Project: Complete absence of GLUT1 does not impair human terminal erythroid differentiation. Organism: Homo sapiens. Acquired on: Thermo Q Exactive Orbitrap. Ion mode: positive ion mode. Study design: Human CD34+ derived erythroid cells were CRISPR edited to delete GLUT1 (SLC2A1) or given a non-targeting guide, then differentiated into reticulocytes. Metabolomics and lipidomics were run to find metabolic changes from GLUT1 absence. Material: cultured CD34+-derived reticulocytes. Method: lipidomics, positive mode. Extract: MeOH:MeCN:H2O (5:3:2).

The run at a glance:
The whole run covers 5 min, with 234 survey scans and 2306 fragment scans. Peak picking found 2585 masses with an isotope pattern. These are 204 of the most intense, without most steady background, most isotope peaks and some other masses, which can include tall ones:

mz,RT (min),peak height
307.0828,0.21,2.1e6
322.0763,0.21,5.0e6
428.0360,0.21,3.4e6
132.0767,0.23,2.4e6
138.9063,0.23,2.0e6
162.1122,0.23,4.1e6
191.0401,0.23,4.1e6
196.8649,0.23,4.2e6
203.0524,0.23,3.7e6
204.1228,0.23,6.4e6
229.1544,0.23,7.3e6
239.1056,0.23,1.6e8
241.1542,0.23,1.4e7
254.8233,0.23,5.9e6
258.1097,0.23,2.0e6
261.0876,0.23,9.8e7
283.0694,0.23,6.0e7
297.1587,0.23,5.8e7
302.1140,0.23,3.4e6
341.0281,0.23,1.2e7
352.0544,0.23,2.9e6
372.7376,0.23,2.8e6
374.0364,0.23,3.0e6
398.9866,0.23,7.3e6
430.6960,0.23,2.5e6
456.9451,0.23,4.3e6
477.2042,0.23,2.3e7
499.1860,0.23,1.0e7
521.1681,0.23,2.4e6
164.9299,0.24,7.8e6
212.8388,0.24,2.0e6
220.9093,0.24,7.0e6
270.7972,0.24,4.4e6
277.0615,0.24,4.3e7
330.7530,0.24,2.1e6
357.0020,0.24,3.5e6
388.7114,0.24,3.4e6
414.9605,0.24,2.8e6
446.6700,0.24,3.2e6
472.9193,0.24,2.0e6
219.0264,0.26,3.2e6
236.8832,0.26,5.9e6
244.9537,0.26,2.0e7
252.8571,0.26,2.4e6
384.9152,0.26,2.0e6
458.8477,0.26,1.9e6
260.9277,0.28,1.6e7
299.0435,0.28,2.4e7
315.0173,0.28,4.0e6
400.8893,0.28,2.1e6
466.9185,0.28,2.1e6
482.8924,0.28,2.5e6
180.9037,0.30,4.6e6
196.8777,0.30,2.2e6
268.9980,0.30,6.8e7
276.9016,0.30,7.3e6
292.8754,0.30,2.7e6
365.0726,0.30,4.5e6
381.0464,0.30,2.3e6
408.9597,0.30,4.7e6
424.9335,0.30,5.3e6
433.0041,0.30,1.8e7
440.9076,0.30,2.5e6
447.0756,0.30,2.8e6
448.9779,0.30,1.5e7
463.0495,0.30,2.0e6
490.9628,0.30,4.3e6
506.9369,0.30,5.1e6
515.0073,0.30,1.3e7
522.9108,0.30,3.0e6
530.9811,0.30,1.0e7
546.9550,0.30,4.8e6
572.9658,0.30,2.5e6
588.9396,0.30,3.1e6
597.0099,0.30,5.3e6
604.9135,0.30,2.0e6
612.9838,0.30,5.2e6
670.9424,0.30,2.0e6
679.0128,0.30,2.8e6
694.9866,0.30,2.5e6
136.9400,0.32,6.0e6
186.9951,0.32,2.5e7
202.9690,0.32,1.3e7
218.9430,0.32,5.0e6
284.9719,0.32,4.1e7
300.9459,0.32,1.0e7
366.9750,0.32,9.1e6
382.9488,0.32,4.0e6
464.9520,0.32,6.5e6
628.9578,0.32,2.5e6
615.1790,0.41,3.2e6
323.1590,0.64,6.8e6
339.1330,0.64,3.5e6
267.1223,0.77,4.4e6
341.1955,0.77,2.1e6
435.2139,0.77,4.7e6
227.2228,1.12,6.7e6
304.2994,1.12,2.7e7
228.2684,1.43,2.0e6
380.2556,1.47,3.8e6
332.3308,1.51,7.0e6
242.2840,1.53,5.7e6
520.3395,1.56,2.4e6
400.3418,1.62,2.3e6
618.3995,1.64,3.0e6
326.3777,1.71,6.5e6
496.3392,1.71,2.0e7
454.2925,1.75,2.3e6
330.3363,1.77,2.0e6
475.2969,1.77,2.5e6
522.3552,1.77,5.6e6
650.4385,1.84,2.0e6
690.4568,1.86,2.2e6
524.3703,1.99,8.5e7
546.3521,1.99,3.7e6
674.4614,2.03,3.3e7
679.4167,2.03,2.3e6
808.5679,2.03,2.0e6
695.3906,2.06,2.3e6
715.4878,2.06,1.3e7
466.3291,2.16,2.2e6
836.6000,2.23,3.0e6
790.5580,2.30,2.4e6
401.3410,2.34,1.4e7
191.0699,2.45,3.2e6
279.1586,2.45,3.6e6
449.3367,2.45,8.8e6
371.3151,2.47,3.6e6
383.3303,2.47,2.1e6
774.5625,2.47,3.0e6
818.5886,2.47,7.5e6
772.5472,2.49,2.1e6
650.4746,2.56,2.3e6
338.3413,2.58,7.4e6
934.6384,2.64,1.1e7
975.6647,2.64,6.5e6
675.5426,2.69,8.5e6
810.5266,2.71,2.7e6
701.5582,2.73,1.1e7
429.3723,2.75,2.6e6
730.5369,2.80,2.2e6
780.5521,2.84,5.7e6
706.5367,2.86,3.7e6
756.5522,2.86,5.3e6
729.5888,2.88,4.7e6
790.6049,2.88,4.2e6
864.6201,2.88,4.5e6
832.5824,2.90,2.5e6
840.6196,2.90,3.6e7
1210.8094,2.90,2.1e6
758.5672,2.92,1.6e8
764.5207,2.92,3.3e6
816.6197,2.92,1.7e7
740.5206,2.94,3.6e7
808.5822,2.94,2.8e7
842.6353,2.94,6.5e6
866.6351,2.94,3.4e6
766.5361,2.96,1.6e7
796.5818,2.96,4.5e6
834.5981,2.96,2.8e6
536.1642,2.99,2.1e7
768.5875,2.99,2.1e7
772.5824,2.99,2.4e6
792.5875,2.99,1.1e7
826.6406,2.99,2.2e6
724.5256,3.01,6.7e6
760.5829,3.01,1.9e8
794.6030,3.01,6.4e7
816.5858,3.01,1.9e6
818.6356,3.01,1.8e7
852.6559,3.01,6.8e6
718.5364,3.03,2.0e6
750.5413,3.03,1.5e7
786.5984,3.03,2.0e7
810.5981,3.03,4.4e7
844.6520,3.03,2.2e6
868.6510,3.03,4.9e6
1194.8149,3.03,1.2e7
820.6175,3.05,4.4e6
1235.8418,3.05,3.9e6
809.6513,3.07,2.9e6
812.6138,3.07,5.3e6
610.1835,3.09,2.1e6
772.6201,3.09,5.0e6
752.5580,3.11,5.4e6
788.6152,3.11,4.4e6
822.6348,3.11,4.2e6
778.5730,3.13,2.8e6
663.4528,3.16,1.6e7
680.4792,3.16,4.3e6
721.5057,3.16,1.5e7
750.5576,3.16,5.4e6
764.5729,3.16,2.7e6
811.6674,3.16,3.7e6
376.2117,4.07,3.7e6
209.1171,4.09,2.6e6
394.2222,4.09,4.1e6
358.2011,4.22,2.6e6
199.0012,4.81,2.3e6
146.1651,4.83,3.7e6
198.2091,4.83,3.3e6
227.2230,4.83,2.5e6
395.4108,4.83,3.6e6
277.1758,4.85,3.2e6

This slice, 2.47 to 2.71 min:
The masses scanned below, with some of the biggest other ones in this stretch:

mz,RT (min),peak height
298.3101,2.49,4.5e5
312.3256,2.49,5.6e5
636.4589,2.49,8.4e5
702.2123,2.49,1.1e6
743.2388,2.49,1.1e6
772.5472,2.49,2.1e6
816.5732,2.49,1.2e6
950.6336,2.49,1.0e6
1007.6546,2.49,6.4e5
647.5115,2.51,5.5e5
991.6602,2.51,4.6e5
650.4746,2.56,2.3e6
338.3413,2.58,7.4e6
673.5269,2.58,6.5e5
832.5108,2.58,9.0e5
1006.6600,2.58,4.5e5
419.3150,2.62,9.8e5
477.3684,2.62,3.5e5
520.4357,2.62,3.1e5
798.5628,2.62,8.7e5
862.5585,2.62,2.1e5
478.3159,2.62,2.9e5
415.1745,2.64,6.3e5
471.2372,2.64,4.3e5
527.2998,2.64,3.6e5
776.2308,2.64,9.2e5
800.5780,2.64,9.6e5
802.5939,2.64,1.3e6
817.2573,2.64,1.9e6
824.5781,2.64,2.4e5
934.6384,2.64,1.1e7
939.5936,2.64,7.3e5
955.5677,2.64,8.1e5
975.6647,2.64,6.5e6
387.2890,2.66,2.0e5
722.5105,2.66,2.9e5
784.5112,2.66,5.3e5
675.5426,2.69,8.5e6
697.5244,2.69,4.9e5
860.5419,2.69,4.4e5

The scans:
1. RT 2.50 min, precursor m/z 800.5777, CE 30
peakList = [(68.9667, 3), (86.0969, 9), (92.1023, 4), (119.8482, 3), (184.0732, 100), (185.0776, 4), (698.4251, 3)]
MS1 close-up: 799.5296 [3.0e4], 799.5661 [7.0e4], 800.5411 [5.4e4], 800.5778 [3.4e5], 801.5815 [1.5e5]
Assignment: Fragments: 184.0732 C5H15NO4P+, 86.0969 C5H12N+. Ion formula probably C44H83NO9P+.

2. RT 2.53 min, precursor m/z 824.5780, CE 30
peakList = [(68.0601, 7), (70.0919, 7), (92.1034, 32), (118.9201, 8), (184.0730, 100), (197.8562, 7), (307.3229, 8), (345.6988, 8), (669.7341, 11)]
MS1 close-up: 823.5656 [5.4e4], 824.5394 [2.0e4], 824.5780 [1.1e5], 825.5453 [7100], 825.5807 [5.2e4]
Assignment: Likely the lipid PC 38:5;O (C46H82NO9P, [M+H]+).

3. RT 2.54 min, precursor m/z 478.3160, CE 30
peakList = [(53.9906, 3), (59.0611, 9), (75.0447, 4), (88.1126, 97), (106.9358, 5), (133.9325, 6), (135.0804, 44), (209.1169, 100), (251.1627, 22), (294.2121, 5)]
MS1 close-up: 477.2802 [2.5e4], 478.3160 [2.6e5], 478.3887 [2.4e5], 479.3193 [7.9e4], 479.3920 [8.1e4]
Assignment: Peaks explained: 209.1169 C12H17O3+, 135.0804 C9H11O+, 75.0447 C3H7O2+. Ion formula probably C27H44NO6+. Class: Benzene and substituted derivatives. The spectrum may be mixed.

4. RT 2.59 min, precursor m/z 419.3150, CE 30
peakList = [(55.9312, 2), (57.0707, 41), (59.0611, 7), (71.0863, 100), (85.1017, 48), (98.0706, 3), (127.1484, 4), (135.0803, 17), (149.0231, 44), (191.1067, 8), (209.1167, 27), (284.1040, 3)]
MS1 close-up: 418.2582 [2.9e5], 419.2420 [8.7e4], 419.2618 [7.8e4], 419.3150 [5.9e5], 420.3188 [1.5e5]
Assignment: Fragments: 149.0231 C8H5O3+, 85.1017 C6H13+, 71.0863 C5H11+, 57.0707 C4H9+. Level 4: C26H42O4 | [M+H]+.

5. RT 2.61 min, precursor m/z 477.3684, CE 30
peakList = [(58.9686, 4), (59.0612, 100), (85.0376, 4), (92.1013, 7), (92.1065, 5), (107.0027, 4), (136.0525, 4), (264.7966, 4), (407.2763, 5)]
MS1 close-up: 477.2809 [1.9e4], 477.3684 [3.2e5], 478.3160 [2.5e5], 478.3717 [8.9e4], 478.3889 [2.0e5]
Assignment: Tentative formulas, best first: C28H49N2O4+ 0.25.

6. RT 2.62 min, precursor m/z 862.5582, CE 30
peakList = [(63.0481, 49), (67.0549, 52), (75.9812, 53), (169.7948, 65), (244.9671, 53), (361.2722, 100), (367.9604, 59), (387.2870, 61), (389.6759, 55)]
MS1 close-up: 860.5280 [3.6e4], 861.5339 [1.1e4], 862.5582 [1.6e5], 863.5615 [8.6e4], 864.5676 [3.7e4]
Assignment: Ion formula probably C48H81NO10P+.

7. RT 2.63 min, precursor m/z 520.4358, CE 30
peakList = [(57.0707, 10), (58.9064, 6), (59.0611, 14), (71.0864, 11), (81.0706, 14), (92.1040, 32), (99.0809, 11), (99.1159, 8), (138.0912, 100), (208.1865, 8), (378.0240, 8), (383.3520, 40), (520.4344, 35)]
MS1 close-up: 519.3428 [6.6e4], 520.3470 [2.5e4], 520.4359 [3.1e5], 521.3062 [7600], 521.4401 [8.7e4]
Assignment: Unknown.

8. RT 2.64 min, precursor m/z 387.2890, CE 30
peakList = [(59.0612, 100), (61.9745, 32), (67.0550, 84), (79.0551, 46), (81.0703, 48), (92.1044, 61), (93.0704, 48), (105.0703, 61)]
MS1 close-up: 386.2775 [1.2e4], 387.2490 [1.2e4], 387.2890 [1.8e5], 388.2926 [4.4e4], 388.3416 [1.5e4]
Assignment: Fragments: 105.0703 C8H9+, 93.0704 C7H9+, 81.0703 C6H9+, 67.0550 C5H7+. Ion formula probably C25H39O3+.

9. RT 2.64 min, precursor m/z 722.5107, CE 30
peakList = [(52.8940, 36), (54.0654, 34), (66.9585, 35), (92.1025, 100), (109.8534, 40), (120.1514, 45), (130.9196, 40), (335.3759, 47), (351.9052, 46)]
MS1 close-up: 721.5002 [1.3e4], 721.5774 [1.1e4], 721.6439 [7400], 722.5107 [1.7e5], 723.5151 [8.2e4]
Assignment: Ion formula probably C41H73NO7P+. A better scan would help confirm this. Much of the strong signal is not assigned to this ion.

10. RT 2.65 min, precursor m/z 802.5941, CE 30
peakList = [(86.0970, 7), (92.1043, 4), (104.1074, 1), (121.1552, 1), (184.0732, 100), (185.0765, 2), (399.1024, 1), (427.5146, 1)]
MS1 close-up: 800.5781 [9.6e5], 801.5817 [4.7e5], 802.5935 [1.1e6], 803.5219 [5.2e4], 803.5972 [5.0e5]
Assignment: Assigned product ions: 184.0732 C5H15NO4P+, 86.0970 C5H12N+. [M+H]+ of PC 36:2;O, C44H84NO9P.

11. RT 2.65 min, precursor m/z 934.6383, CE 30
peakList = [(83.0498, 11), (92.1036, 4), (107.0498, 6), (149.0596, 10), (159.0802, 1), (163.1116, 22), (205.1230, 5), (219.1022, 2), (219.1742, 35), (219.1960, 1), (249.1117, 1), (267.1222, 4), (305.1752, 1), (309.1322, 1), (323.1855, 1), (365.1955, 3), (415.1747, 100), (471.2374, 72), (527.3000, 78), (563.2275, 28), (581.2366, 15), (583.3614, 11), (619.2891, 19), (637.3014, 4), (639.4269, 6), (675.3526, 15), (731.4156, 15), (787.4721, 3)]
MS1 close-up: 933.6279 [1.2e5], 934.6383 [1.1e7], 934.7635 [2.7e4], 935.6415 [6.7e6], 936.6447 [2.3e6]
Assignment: Likely CC(C)(C)c1cc(CCC(=O)OCC(CO)(COC(=O)CCc2cc(C(C)(C)C)c(O)c(C(C)(C)C)c2)COC(=O)CCc2cc(C(C)(C)C)c(O)c(C(C)(C)C)c2)cc(C(C)(C)C)c1O (C56H84O10, [M+NH4]+).
Structure candidates for C56H84O10 [M+NH4]+, most likely first:
- CC(C)(C)c1cc(CCC(=O)OCC(CO)(COC(=O)CCc2cc(C(C)(C)C)c(O)c(C(C)(C)C)c2)COC(=O)CCc2cc(C(C)(C)C)c(O)c(C(C)(C)C)c2)cc(C(C)(C)C)c1O 74%
- something else 26%

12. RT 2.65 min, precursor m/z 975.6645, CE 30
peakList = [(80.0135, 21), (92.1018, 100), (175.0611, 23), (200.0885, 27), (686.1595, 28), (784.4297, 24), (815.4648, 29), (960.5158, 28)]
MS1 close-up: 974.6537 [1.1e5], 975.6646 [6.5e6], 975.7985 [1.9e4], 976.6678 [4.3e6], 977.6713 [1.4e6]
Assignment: Ion formula probably C58H91N2O10+. This ion alone may not settle the call. Much of the strong signal is not assigned to this ion.

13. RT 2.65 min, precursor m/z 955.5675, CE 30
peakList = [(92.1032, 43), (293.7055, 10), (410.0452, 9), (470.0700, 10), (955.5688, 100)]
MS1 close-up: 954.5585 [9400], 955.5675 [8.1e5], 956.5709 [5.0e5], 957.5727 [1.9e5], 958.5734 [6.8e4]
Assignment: Appears at about the same time as scan 11, and the two masses fit one molecule, C56H84O10, as [M+NH4]+ there and [M+K]+ here. The ion is then C56H84KO10+.

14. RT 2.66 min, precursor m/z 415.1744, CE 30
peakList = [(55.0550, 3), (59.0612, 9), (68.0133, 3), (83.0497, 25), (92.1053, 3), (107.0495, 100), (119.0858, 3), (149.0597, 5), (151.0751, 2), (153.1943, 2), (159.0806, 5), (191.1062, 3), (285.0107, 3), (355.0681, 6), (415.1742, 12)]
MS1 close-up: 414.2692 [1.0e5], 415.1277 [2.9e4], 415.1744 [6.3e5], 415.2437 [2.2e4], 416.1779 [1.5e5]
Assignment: Comes out with scan 11, whose fragments include this mass, so it may be a piece formed before the scan. From this scan alone: Not annotated.

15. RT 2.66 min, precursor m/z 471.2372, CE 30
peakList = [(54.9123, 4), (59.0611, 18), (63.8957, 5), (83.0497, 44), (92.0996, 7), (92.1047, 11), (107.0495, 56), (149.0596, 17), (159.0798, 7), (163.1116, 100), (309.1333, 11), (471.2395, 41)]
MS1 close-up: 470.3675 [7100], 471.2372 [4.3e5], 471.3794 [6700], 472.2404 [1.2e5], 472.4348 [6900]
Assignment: Elutes with scan 11, whose fragments include this mass, so it may be a piece formed before the scan. Without that clue: Ion C27H35O7+, likely [M+H]+ of C27H34O7; structure open. A better scan would help confirm this.
Structure candidates for C27H34O7 [M+H]+, most likely first:
- CC(C)(C)c1cc(CCC(=O)OCC2(COC(=O)CCc3ccc(O)cc3)COC2)ccc1O (in silico) 16%
- something else 84%

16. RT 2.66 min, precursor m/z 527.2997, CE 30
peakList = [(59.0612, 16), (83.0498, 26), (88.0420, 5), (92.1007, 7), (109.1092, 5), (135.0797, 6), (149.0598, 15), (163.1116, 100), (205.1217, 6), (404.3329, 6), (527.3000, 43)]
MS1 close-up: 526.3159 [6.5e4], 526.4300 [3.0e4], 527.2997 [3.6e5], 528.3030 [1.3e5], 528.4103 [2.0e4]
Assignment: Appears at about the same time as scan 11, which has this ion among its fragments, so it may be a piece formed before the scan. Without that clue: No confident match or formula.

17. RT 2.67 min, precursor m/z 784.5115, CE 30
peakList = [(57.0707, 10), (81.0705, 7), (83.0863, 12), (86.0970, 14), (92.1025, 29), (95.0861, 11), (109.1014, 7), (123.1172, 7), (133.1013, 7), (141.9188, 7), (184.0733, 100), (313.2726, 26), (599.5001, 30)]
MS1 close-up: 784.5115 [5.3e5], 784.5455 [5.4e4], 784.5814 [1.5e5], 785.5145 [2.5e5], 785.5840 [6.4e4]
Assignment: Assigned product ions: 184.0733 C5H15NO4P+, 123.1172 C9H15+, 95.0861 C7H11+, 86.0970 C5H12N+, 83.0863 C6H11+, 57.0707 C4H9+. Ion C42H75NO10P+, likely [M+H]+ of C42H74NO10P; structure open. Class: Glycerophospholipids.

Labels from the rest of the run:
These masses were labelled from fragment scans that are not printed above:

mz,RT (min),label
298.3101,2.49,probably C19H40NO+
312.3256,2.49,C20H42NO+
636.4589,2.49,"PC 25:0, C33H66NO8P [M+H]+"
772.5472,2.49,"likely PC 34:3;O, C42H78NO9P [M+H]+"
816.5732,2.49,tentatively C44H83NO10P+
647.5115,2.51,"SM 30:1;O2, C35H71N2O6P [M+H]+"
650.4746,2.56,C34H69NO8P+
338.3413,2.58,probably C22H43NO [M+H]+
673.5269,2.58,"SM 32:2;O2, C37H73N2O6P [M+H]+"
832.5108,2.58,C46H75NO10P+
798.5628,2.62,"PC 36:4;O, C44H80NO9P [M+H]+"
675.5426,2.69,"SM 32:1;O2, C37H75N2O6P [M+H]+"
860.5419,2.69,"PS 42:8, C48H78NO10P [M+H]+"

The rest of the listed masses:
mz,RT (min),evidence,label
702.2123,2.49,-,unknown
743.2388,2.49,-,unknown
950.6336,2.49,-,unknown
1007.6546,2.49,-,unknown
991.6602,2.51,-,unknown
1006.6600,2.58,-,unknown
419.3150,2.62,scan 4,probably C26H42O4 [M+H]+
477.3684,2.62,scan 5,unknown
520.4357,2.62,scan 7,unknown
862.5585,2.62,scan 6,tentatively C48H81NO10P+
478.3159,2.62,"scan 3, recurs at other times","tentatively C27H44NO6+ (the spectrum may be mixed) (perhaps background, or a peak's tail)"
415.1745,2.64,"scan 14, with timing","probably an in-source fragment of the molecule that gives 934.6384 (C56H84O10), usually a lab contaminant"
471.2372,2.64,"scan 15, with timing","C27H35O7+, probably an in-source fragment of the molecule that gives 934.6384 (C56H84O10), usually a lab contaminant"
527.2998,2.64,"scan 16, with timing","probably an in-source fragment of the molecule that gives 934.6384 (C56H84O10), usually a lab contaminant"
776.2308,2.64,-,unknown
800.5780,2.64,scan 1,tentatively C44H83NO9P+
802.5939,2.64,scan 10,"PC 36:2;O, C44H84NO9P [M+H]+"
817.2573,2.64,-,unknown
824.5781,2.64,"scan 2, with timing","likely PC 38:5;O, C46H82NO9P [M+H]+, though it may just be [M+Na]+ of the molecule that gives 802.5939 (PC 36:2;O)"
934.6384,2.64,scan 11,"likely CC(C)(C)c1cc(CCC(=O)OCC(CO)(COC(=O)CCc2cc(C(C)(C)C)c(O)c(C(C)(C)C)c2)COC(=O)CCc2cc(C(C)(C)C)c(O)c(C(C)(C)C)c2)cc(C(C)(C)C)c1O, C56H84O10 [M+NH4]+, usually a lab contaminant"
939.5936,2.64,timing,"probably [M+Na]+ of the molecule that gives 934.6384 (C56H84O10), usually a lab contaminant"
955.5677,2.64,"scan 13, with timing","probably [M+K]+ of the molecule that gives 934.6384 (C56H84O10), usually a lab contaminant"
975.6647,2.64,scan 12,tentatively C58H91N2O10+ (the spectrum may be mixed)
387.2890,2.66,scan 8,tentatively C25H39O3+
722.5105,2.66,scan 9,tentatively C41H73NO7P+ (the spectrum may be mixed)
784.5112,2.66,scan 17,probably C42H74NO10P [M+H]+
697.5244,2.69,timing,probably [M+Na]+ of the molecule that gives 675.5426 (SM 32:1;O2)

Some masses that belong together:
- At 2.64 min, 6 masses probably come from one molecule, likely CC(C)(C)c1cc(CCC(=O)OCC(CO)(COC(=O)CCc2cc(C(C)(C)C)c(O)c(C(C)(C)C)c2)COC(=O)CCc2cc(C(C)(C)C)c(O)c(C(C)(C)C)c2)cc(C(C)(C)C)c1O (C56H84O10), usually a lab contaminant: 934.6384 [M+NH4]+, 939.5936 [M+Na]+, 955.5677 [M+K]+, 415.1745 fragment, 471.2372 fragment and 527.2998 fragment.
- At 2.69 min, 2 masses probably come from one molecule, SM 32:1;O2 (C37H75N2O6P): 675.5426 [M+H]+ and 697.5244 [M+Na]+.